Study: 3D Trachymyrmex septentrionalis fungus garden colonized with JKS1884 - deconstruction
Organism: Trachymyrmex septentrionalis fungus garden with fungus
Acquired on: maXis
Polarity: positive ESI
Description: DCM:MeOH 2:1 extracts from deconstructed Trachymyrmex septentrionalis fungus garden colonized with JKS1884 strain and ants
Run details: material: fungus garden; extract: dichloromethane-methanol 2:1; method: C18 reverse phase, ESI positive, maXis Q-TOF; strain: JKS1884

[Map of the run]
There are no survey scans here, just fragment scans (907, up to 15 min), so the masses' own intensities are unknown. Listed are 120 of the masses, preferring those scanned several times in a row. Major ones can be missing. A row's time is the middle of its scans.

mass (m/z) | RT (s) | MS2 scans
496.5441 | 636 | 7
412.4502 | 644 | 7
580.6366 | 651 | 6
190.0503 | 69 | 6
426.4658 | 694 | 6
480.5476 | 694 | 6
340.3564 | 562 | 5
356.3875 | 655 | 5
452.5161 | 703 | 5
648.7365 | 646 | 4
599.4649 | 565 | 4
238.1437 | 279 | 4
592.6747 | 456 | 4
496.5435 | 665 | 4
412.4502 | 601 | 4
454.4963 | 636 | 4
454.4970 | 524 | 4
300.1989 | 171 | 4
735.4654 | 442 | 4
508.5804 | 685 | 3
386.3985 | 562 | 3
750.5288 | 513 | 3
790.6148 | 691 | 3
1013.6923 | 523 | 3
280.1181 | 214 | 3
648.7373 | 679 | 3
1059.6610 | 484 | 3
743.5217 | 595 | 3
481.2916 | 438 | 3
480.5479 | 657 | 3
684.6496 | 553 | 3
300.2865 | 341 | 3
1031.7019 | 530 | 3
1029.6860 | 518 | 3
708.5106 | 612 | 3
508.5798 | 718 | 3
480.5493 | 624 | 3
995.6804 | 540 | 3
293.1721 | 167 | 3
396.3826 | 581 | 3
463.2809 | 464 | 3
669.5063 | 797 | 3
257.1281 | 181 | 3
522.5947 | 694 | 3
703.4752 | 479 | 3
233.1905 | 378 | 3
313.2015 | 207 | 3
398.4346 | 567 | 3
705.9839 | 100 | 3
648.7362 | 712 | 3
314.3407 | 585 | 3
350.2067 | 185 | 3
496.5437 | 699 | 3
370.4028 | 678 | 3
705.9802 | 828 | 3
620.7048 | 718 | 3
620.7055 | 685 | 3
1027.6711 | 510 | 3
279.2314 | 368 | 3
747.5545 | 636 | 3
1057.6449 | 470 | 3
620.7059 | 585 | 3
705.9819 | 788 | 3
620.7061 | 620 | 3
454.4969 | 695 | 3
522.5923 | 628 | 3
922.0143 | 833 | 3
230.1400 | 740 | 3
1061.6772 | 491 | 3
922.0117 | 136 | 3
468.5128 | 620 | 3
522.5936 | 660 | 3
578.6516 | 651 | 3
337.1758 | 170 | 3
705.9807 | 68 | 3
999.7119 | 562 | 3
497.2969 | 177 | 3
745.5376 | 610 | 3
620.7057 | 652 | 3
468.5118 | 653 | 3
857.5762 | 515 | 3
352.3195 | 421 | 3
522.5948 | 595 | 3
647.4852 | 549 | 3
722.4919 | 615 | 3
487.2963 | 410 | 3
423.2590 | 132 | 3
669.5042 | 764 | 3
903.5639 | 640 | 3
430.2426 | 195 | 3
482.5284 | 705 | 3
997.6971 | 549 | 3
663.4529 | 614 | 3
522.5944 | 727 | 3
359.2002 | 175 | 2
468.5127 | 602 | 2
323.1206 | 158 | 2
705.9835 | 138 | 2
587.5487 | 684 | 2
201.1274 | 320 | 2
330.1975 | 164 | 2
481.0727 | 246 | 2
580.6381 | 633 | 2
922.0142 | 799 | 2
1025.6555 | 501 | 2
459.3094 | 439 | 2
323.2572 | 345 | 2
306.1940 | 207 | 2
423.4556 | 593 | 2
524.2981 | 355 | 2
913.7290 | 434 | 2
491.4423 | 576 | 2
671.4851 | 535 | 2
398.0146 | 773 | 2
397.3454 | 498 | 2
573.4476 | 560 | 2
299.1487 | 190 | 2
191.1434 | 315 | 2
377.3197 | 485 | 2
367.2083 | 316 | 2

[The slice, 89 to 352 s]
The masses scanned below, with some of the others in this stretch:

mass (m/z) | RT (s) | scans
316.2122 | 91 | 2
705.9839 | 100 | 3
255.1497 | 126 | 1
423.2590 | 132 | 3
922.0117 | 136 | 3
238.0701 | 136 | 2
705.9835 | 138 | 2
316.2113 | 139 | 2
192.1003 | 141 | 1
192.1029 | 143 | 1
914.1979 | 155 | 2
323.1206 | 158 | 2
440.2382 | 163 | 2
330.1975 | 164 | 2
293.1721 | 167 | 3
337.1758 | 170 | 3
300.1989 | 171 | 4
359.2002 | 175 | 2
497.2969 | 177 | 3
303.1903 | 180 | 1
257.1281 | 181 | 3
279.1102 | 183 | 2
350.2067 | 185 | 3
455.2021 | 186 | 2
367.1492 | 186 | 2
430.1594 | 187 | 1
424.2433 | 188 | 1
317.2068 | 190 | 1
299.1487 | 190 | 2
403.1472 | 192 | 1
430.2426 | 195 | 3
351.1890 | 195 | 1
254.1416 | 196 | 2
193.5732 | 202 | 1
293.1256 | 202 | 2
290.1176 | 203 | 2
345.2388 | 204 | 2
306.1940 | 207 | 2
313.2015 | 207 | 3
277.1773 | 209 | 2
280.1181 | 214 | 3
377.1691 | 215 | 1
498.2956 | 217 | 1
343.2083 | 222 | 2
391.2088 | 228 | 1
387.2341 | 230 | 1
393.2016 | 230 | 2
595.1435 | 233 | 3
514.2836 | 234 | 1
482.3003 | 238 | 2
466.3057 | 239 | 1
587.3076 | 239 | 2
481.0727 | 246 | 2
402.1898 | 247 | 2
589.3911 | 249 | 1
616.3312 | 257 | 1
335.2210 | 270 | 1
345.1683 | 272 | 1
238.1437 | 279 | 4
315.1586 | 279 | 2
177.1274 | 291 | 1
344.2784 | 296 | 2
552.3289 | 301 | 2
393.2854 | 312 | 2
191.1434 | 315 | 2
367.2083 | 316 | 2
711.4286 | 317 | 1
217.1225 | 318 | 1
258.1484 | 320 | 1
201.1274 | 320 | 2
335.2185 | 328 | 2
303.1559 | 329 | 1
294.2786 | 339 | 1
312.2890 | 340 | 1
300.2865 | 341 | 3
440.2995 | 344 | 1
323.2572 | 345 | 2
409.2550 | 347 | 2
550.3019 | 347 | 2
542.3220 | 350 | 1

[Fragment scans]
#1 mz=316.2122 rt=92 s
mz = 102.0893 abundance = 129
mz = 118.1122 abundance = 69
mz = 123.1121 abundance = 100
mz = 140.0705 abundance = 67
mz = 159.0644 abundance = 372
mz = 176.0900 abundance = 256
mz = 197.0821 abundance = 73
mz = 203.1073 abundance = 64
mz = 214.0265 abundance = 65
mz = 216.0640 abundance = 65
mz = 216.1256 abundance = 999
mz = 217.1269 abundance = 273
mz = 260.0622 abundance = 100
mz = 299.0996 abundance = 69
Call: Tentative composition C16H30NO5+. This scan alone may not settle the call. Some main peaks are unassigned, so the spectrum may be mixed.

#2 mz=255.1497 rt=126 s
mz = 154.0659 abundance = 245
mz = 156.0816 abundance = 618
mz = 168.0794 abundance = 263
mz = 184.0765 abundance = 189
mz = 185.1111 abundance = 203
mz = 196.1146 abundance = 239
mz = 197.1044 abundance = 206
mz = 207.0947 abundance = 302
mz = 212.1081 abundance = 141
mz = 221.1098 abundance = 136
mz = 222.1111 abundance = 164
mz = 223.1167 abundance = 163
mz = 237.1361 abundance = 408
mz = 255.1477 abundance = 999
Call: Small ions: 156.0816 C11H10N+. Formula: undetermined. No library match.

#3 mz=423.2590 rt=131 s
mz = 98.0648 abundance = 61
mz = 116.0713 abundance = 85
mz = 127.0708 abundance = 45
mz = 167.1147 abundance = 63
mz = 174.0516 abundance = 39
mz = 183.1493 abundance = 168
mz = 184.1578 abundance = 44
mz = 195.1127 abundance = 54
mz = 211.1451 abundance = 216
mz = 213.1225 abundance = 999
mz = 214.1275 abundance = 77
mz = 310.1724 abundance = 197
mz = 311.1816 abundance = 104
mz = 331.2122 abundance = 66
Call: Ion formula C21H35N4O5+; adduct and structure open. This scan alone may not settle the call.

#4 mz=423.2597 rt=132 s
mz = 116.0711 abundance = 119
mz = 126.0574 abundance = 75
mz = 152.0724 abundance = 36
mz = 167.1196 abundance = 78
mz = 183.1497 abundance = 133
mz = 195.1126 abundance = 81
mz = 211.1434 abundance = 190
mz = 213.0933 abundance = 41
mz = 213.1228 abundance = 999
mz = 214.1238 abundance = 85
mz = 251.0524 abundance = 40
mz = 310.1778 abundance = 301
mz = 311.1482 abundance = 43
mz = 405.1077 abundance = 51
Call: C21H35N4O5+; most likely C21H34N4O5 as [M+H]+. No structure assigned. Confidence 0.95. Likely class: Polypeptides.
Peak assignments:
  116.0711 = C5H10NO2+
  183.1497 = C10H19N2O+
  195.1126 = C10H15N2O2+
  211.1434 = C11H19N2O2+
  213.1228 = C10H17N2O3+
  310.1778 = C15H24N3O4+
Chance of each structure for C21H34N4O5 [M+H]+:
  CC(C)CC(N)C(=O)N1CCCC1C(=O)N1CCCC1C(=O)N1CCCC1C(=O)O (in silico), p=0.12
  CCC(C)C(N)C(=O)N1CCCC1C(=O)N1CCCC1C(=O)N1CCCC1C(=O)O (in silico), p=0.09
  none of these, p=0.79

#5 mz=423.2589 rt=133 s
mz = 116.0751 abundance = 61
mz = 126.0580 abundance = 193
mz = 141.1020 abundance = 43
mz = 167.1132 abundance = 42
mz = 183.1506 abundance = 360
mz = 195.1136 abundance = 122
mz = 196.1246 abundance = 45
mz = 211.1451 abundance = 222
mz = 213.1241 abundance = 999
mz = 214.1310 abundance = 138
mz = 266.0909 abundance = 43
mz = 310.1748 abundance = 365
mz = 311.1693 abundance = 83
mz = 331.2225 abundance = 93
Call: C21H35N4O5+; most likely C21H34N4O5 as [M+H]+. No structure assigned. Confidence 0.95. Likely class: Polypeptides.
Peak assignments:
  141.1020 = C7H13N2O+
  167.1132 = C4H15N4O3+
  183.1506 = C10H19N2O+
  195.1136 = C10H15N2O2+
  211.1451 = C11H19N2O2+
  213.1241 = C10H17N2O3+
  331.2225 = C16H31N2O5+ (loss of C5H4N2)
Chance of each structure for C21H34N4O5 [M+H]+:
  CC(C)CC(N)C(=O)N1CCCC1C(=O)N1CCCC1C(=O)N1CCCC1C(=O)O (in silico), p=0.12
  CCC(C)C(N)C(=O)N1CCCC1C(=O)N1CCCC1C(=O)N1CCCC1C(=O)O (in silico), p=0.09
  none of these, p=0.79

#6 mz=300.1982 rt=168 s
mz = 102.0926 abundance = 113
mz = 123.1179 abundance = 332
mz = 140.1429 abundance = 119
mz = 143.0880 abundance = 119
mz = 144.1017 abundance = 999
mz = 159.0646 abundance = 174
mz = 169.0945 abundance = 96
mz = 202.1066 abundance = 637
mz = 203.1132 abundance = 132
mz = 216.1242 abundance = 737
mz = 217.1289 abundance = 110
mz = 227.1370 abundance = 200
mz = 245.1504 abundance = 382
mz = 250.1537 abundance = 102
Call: Small ions: 140.1429 C9H18N+, 123.1179 C9H15+. Formula: undetermined. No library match.

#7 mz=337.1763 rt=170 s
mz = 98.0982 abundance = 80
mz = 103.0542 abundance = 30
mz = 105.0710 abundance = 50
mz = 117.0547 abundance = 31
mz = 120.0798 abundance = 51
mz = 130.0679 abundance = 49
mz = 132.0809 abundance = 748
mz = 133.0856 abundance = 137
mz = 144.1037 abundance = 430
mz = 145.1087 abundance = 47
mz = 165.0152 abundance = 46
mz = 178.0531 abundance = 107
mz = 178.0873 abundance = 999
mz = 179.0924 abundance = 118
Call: C17H25N2O5+; most likely C17H24N2O5 as [M+H]+. No structure assigned. Confidence 0.98. Likely class: Carboxylic acids and derivatives.
Peak assignments:
  105.0710 = C8H9+
  132.0809 = C9H10N+
  178.0873 = C10H12NO2+
Chance of each structure for C17H24N2O5 [M+H]+:
  CC(C)CC(NC(=O)C(Cc1ccccc1)NCC(=O)O)C(=O)O, p=0.49
  CC(C)CC(NC(=O)CNC(Cc1ccccc1)C(=O)O)C(=O)O (in silico), p=0.05
  none of these, p=0.46

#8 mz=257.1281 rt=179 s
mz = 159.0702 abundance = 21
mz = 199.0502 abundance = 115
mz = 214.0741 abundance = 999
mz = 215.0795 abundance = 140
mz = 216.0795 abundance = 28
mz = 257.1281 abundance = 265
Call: Ion formula C15H17N2O2+; adduct and structure open. Confidence 1.00.
Peak assignments:
  199.0502 = C11H7N2O2+ (loss of C4H10)
  214.0741 = C12H10N2O2+•
  257.1281 = C15H17N2O2+ precursor

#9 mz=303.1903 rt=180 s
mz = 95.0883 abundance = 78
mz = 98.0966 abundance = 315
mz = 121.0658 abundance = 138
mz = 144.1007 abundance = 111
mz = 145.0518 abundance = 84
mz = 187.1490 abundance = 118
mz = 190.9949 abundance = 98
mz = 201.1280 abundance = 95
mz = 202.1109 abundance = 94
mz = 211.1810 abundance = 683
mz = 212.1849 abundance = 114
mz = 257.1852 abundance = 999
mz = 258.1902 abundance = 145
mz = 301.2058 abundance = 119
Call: C14H27N2O5+; most likely C14H26N2O5 as [M+H]+. No structure assigned. Confidence 0.72. Likely class: Carboxylic acids and derivatives.
Peak assignments:
  98.0966 = C6H12N+
  121.0658 = C8H9O+
  211.1810 = C12H23N2O+ (loss of C2H4O4)
  257.1852 = C13H25N2O3+ (loss of CH2O2)

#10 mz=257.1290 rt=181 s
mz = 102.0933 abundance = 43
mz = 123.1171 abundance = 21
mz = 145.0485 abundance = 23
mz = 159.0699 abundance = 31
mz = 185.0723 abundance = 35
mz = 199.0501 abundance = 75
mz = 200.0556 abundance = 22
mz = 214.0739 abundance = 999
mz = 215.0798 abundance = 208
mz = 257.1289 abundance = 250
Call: Ion formula C15H17N2O2+; adduct and structure open. Confidence 1.00.
Peak assignments:
  199.0501 = C11H7N2O2+ (loss of C4H10)
  214.0739 = C12H10N2O2+•
  257.1289 = C15H17N2O2+ precursor

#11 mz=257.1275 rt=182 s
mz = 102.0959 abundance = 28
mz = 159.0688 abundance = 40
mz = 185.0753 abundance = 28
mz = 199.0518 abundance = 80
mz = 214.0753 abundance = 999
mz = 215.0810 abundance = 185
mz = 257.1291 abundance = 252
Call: Ion formula C15H17N2O2+; adduct and structure open. This scan alone may not settle the call.

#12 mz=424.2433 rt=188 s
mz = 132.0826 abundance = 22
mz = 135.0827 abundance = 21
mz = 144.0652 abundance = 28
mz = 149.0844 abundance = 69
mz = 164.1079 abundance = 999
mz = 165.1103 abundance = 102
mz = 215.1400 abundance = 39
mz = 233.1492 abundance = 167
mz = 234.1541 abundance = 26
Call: C21H34N3O6+; most likely C21H33N3O6 as [M+H]+. No structure assigned. Confidence 0.83. Likely class: Carboxylic acids and derivatives.
Peak assignments:
  164.1079 = C10H14NO+
  233.1492 = C10H21N2O4+

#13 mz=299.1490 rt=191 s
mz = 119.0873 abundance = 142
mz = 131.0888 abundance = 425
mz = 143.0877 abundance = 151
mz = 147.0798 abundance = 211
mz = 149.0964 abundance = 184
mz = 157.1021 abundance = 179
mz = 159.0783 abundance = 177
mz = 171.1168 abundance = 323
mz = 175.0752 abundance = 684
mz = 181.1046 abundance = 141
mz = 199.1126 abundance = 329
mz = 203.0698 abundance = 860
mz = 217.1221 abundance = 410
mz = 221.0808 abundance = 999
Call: Neutral formula C15H22O6 ([M+H]+); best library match Hydroheptilidic-acid, SMILES CC(C)C1CCC2(O)COC(=O)C2C1C=C(CO)C(=O)O. Class: Prenol lipids.
Peak assignments:
  147.0798 = C10H11O+
  149.0964 = C10H13O+
  157.1021 = C12H13+
  171.1168 = C13H15+
  199.1126 = C14H15O+
  203.0698 = C12H11O3+
  217.1221 = C14H17O2+
  221.0808 = C12H13O4+

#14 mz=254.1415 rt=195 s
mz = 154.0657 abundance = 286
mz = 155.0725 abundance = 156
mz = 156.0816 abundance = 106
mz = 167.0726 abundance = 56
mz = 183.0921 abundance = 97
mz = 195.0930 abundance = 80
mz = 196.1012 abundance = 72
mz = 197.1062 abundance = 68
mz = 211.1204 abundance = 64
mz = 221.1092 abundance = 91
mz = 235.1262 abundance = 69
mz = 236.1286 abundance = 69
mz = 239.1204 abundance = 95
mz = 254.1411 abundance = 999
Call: Formula: undetermined. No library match.

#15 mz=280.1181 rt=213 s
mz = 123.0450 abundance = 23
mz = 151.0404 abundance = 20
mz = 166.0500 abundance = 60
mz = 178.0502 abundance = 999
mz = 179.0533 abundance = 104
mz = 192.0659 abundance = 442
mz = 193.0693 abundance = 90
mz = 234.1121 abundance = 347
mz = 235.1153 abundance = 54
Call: C14H18NO5+; most likely C14H17NO5 as [M+H]+. No structure assigned. Confidence 1.00. Likely class: Carboxylic acids and derivatives.
Peak assignments:
  166.0500 = C8H8NO3+
  178.0502 = C9H8NO3+
  192.0659 = C10H10NO3+ (loss of C4H8O2)
  234.1121 = C13H16NO3+ (loss of CH2O2)
Chance of each structure for C14H17NO5 [M+H]+:
  CC(C)CC(C(=O)O)N1Cc2c(O)cc(O)cc2C1=O (in silico), p=0.22
  none of these, p=0.78

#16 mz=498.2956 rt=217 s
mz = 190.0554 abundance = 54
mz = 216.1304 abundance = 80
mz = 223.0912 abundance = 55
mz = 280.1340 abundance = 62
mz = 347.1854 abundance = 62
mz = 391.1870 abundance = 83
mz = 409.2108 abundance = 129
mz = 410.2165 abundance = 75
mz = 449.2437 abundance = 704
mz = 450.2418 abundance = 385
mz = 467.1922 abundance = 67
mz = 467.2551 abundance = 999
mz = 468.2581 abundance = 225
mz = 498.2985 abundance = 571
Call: Tentative composition C28H40N3O5+. Confidence 0.61.
Peak assignments:
  280.1340 = C18H18NO2+
  347.1854 = C20H27O5+
  409.2108 = C24H29N2O4+ (loss of C4H11NO)
  449.2437 = C27H33N2O4+
  467.2551 = C27H35N2O5+ (loss of CH5N)
  498.2985 = C28H40N3O5+ precursor

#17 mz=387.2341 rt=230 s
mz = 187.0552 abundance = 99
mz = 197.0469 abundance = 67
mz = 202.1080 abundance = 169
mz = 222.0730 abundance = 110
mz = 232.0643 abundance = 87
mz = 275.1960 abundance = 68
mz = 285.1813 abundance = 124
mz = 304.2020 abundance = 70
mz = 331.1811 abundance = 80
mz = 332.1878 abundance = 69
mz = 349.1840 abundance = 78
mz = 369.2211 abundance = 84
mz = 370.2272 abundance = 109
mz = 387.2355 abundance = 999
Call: Ion formula C18H36NaO7+; adduct and structure open. This scan alone may not settle the call.

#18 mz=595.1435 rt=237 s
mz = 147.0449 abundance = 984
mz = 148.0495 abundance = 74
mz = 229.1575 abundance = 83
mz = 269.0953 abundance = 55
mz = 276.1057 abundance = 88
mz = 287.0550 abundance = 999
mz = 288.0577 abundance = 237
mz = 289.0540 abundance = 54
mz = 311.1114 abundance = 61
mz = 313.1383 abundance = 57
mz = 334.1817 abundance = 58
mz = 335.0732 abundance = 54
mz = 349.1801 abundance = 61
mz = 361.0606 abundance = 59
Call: Ion formula C30H27O13+; adduct and structure open. Confidence 1.00. Likely class: Flavonoids.
Peak assignments:
  147.0449 = C9H7O2+
  269.0953 = C20H13O+
  287.0550 = C15H11O6+
  311.1114 = C15H19O7+
Chance of each structure for C30H26O13 [M+H]+:
  Tiliroside, O=C(C=Cc1ccc(O)cc1)OCC1OC(Oc2c(-c3ccc(O)cc3)oc3cc(O)cc(O)c3c2=O)C(O)C(O)C1O, p=0.07
  7-O-(4-Hydroxycinnamoyl) astragalin, O=C(C=Cc1ccc(O)cc1)Oc1cc(O)c2c(=O)c(OC3OC(CO)C(O)C(O)C3O)c(-c3ccc(O)cc3)oc2c1, p=0.03
  none of these, p=0.90

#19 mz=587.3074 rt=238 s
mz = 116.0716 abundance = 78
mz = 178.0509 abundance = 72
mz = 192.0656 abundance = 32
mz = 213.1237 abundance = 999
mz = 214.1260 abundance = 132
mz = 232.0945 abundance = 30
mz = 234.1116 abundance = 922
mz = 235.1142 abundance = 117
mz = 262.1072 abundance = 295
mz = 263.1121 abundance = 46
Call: Tentative composition C30H43N4O8+. Another ion of the same compound would help confirm this. Confidence 0.87.
Peak assignments:
  116.0716 = C5H10NO2+
  178.0509 = C9H8NO3+
  213.1237 = C10H17N2O3+
  262.1072 = C14H16NO4+

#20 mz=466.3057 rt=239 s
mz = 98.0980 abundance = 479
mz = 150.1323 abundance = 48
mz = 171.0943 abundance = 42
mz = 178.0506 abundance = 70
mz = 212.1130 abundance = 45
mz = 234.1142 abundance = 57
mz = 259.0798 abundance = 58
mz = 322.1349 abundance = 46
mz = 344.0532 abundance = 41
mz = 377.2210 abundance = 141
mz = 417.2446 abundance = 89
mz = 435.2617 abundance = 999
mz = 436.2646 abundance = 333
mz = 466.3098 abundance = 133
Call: C28H40N3O3+; most likely C28H39N3O3 as [M+H]+. No structure assigned.

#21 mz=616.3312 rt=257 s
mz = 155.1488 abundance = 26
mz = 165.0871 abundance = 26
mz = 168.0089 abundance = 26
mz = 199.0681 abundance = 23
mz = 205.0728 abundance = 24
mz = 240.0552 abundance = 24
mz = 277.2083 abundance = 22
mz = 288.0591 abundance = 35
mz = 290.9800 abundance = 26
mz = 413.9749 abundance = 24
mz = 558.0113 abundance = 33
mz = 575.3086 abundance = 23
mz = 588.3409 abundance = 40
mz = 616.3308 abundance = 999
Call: C29H47N5NaO8+; most likely C29H47N5O8 as [M+Na]+. No structure assigned. Confidence 0.84. Likely class: Peptidomimetics. Another ion of the same compound would help confirm this.
Peak assignments:
  165.0871 = C5H13N2O4+
  205.0728 = C9H9N4O2+
  588.3409 = C28H47N5NaO7+ (loss of CO)
  616.3308 = C29H47N5NaO8+ precursor

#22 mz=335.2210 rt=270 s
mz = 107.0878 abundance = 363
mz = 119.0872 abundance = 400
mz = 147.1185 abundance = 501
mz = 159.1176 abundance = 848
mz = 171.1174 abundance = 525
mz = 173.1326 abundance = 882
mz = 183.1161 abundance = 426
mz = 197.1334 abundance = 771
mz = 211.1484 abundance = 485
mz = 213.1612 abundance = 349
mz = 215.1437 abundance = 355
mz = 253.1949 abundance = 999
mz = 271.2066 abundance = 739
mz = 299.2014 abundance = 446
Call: C20H31O4+; most likely C20H30O4 as [M+H]+. No structure assigned. Confidence 0.87.
Peak assignments:
  159.1176 = C12H15+
  171.1174 = C13H15+
  173.1326 = C13H17+
  183.1161 = C14H15+
  215.1437 = C15H19O+
  253.1949 = C19H25+
  271.2066 = C19H27O+ (loss of CH2O2 + H2O)
  299.2014 = C20H27O2+ (loss of 2 H2O)

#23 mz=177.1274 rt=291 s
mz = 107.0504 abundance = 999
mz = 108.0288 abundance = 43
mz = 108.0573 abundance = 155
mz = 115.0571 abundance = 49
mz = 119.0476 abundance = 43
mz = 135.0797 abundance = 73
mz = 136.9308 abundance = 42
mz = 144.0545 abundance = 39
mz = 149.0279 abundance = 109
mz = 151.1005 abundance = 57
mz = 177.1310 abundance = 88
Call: Tentative composition C12H17O+. This spectrum alone may not be enough to confirm it.

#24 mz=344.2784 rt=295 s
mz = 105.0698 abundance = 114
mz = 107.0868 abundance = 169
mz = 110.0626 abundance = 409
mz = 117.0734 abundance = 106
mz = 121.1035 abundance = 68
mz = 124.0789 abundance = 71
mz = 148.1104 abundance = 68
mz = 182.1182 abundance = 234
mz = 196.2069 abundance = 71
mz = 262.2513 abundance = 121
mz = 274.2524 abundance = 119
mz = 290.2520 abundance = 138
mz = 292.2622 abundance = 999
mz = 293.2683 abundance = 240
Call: Ion formula C19H38NO4+; adduct and structure open.

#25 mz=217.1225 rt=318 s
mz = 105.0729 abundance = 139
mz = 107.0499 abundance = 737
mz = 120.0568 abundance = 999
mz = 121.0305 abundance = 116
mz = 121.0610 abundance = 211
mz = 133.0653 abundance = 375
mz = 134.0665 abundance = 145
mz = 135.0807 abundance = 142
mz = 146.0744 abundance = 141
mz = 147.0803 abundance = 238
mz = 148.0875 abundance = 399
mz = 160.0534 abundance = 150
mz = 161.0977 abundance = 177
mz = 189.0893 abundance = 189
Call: Tentative composition C14H17O2+. Confidence 0.83.
Peak assignments:
  107.0499 = C7H7O+
  120.0568 = C8H8O+•
  133.0653 = C9H9O+ (loss of C5H8O)
  135.0807 = C9H11O+ (loss of C5H6O)
  147.0803 = C10H11O+ (loss of C4H6O)

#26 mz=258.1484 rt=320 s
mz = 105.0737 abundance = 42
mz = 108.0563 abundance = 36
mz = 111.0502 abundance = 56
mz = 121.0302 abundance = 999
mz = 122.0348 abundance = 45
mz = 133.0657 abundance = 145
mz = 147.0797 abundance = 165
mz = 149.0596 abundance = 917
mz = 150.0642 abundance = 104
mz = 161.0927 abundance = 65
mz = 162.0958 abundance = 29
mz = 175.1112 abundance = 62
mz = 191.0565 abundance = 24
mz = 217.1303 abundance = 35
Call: Tentative composition C16H20NO2+. Another ion of the same compound would help confirm this.

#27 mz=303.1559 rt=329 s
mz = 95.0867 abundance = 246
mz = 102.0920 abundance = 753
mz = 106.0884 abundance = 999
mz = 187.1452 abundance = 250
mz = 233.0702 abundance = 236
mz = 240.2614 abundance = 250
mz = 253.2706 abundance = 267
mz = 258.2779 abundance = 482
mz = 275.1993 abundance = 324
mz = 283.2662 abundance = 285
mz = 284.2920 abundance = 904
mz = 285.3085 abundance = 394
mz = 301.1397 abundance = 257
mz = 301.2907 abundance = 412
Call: Tentative composition C16H24NaO4+. This scan alone may not settle the call.

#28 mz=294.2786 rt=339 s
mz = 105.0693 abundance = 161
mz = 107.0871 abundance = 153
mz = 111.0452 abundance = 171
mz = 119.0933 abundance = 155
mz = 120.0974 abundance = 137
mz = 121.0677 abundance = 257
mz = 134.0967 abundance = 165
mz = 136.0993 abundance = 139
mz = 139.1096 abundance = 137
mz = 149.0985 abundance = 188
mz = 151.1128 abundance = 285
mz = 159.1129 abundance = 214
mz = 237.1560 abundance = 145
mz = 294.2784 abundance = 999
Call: Ion formula C19H36NO+; adduct and structure open.

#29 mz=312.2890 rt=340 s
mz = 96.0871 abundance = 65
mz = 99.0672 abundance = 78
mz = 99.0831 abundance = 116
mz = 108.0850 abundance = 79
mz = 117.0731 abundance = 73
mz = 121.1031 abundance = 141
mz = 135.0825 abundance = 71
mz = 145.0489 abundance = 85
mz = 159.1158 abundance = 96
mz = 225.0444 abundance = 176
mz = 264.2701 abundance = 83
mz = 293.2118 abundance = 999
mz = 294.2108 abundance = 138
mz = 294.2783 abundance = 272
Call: Ion formula C19H38NO2+; adduct and structure open. Some main peaks are unassigned, so the spectrum may be mixed.

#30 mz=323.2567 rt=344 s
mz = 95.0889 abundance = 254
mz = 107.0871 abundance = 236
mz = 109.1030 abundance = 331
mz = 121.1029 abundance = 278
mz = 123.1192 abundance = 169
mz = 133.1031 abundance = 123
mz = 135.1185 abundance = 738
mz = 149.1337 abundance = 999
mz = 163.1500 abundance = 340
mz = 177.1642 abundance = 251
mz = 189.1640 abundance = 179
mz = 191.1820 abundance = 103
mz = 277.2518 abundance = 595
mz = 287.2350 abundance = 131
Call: Ion formula C20H35O3+; adduct and structure open. This scan alone may not settle the call. Some main peaks are unassigned, so the spectrum may be mixed.

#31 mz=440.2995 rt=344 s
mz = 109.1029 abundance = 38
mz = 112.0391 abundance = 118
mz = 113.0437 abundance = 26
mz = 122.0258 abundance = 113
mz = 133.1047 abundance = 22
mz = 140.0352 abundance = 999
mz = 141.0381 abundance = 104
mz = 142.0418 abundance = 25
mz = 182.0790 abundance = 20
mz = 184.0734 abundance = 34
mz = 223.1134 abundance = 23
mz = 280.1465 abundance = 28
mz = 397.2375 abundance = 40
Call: Small ions: 140.0352 C6H6NO3+, 112.0391 C5H6NO2+. Formula: undetermined. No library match.

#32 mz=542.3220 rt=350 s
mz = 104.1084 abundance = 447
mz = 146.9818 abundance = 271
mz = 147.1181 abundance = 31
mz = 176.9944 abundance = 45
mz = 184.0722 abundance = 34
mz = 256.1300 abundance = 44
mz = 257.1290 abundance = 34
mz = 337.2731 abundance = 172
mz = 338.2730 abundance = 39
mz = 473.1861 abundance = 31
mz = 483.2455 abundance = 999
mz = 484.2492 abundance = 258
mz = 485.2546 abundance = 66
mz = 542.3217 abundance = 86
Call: Ion formula C26H50NNaO7P+; adduct and structure open.

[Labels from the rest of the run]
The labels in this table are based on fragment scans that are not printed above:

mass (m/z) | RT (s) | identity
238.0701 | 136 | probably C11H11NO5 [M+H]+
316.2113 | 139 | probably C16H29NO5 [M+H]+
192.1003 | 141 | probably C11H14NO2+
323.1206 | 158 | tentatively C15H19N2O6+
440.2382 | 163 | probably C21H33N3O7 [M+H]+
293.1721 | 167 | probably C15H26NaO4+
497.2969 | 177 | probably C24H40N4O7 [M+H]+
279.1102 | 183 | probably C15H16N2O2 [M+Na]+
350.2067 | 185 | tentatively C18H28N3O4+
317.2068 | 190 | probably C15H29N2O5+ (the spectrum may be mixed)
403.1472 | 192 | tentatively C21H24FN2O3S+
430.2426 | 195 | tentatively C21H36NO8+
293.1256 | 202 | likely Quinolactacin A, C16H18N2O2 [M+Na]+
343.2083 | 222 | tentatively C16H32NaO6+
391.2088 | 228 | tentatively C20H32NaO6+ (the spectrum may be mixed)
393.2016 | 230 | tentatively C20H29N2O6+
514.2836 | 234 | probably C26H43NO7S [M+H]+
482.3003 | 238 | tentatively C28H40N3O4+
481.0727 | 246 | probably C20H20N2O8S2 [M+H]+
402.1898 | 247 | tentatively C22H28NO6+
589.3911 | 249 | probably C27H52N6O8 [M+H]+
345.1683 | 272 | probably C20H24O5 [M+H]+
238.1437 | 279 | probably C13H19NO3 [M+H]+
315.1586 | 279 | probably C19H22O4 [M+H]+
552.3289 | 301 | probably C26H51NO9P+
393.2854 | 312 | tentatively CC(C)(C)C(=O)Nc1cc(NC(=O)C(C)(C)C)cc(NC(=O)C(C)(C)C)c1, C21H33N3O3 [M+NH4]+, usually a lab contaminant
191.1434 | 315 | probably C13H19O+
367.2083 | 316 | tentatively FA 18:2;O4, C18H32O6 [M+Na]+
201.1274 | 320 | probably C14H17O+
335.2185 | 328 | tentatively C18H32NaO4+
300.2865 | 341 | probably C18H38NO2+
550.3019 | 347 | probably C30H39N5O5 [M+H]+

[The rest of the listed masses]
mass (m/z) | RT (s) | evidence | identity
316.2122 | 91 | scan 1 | tentatively C16H30NO5+ (the spectrum may be mixed)
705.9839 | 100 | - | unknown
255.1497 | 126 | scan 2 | unknown
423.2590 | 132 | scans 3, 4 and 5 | probably C21H34N4O5 [M+H]+
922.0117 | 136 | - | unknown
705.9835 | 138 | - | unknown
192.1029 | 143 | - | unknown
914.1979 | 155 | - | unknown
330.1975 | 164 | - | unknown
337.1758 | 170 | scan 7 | probably C17H24N2O5 [M+H]+
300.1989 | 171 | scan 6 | unknown
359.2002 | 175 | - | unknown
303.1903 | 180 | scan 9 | probably C14H26N2O5 [M+H]+
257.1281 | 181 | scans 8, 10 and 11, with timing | probably [M+H]+ of the molecule that gives 279.1102 (C15H16N2O2)
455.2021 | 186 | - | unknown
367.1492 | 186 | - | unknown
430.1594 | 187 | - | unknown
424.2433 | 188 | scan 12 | probably C21H33N3O6 [M+H]+
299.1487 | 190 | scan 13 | putatively Hydroheptilidic-acid, C15H22O6 [M+H]+
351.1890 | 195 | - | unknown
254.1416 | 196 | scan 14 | unknown
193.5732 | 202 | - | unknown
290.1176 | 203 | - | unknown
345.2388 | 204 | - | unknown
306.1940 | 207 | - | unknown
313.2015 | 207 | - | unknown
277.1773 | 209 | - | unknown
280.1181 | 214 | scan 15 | probably C14H17NO5 [M+H]+
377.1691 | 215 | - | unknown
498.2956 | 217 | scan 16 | tentatively C28H40N3O5+
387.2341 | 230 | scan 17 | probably C18H36NaO7+
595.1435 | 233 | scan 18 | C30H27O13+
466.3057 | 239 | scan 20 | probably C28H39N3O3 [M+H]+
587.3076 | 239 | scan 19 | tentatively C30H43N4O8+
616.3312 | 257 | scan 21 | probably C29H47N5O8 [M+Na]+
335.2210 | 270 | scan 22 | probably C20H30O4 [M+H]+
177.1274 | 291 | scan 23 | tentatively C12H17O+
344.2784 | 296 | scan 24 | probably C19H38NO4+
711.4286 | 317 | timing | probably [2M+Na]+ of the molecule that gives 367.2083 (tentatively FA 18:2;O4)
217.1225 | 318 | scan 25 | tentatively C14H17O2+
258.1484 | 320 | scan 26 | tentatively C16H20NO2+
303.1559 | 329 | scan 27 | tentatively C16H24NaO4+
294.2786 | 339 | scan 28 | probably C19H36NO+
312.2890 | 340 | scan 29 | probably C19H38NO2+ (the spectrum may be mixed)
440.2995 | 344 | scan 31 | unknown
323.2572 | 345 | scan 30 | probably C20H35O3+ (the spectrum may be mixed)
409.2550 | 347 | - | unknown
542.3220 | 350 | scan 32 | probably C26H50NNaO7P+

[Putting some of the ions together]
- At 183 s, 2 masses probably come from one molecule, C15H16N2O2: 279.1102 [M+Na]+ and 257.1281 [M+H]+.
- At 316 s, 2 masses probably come from one molecule, tentatively FA 18:2;O4 (C18H32O6): 367.2083 [M+Na]+ and 711.4286 [2M+Na]+.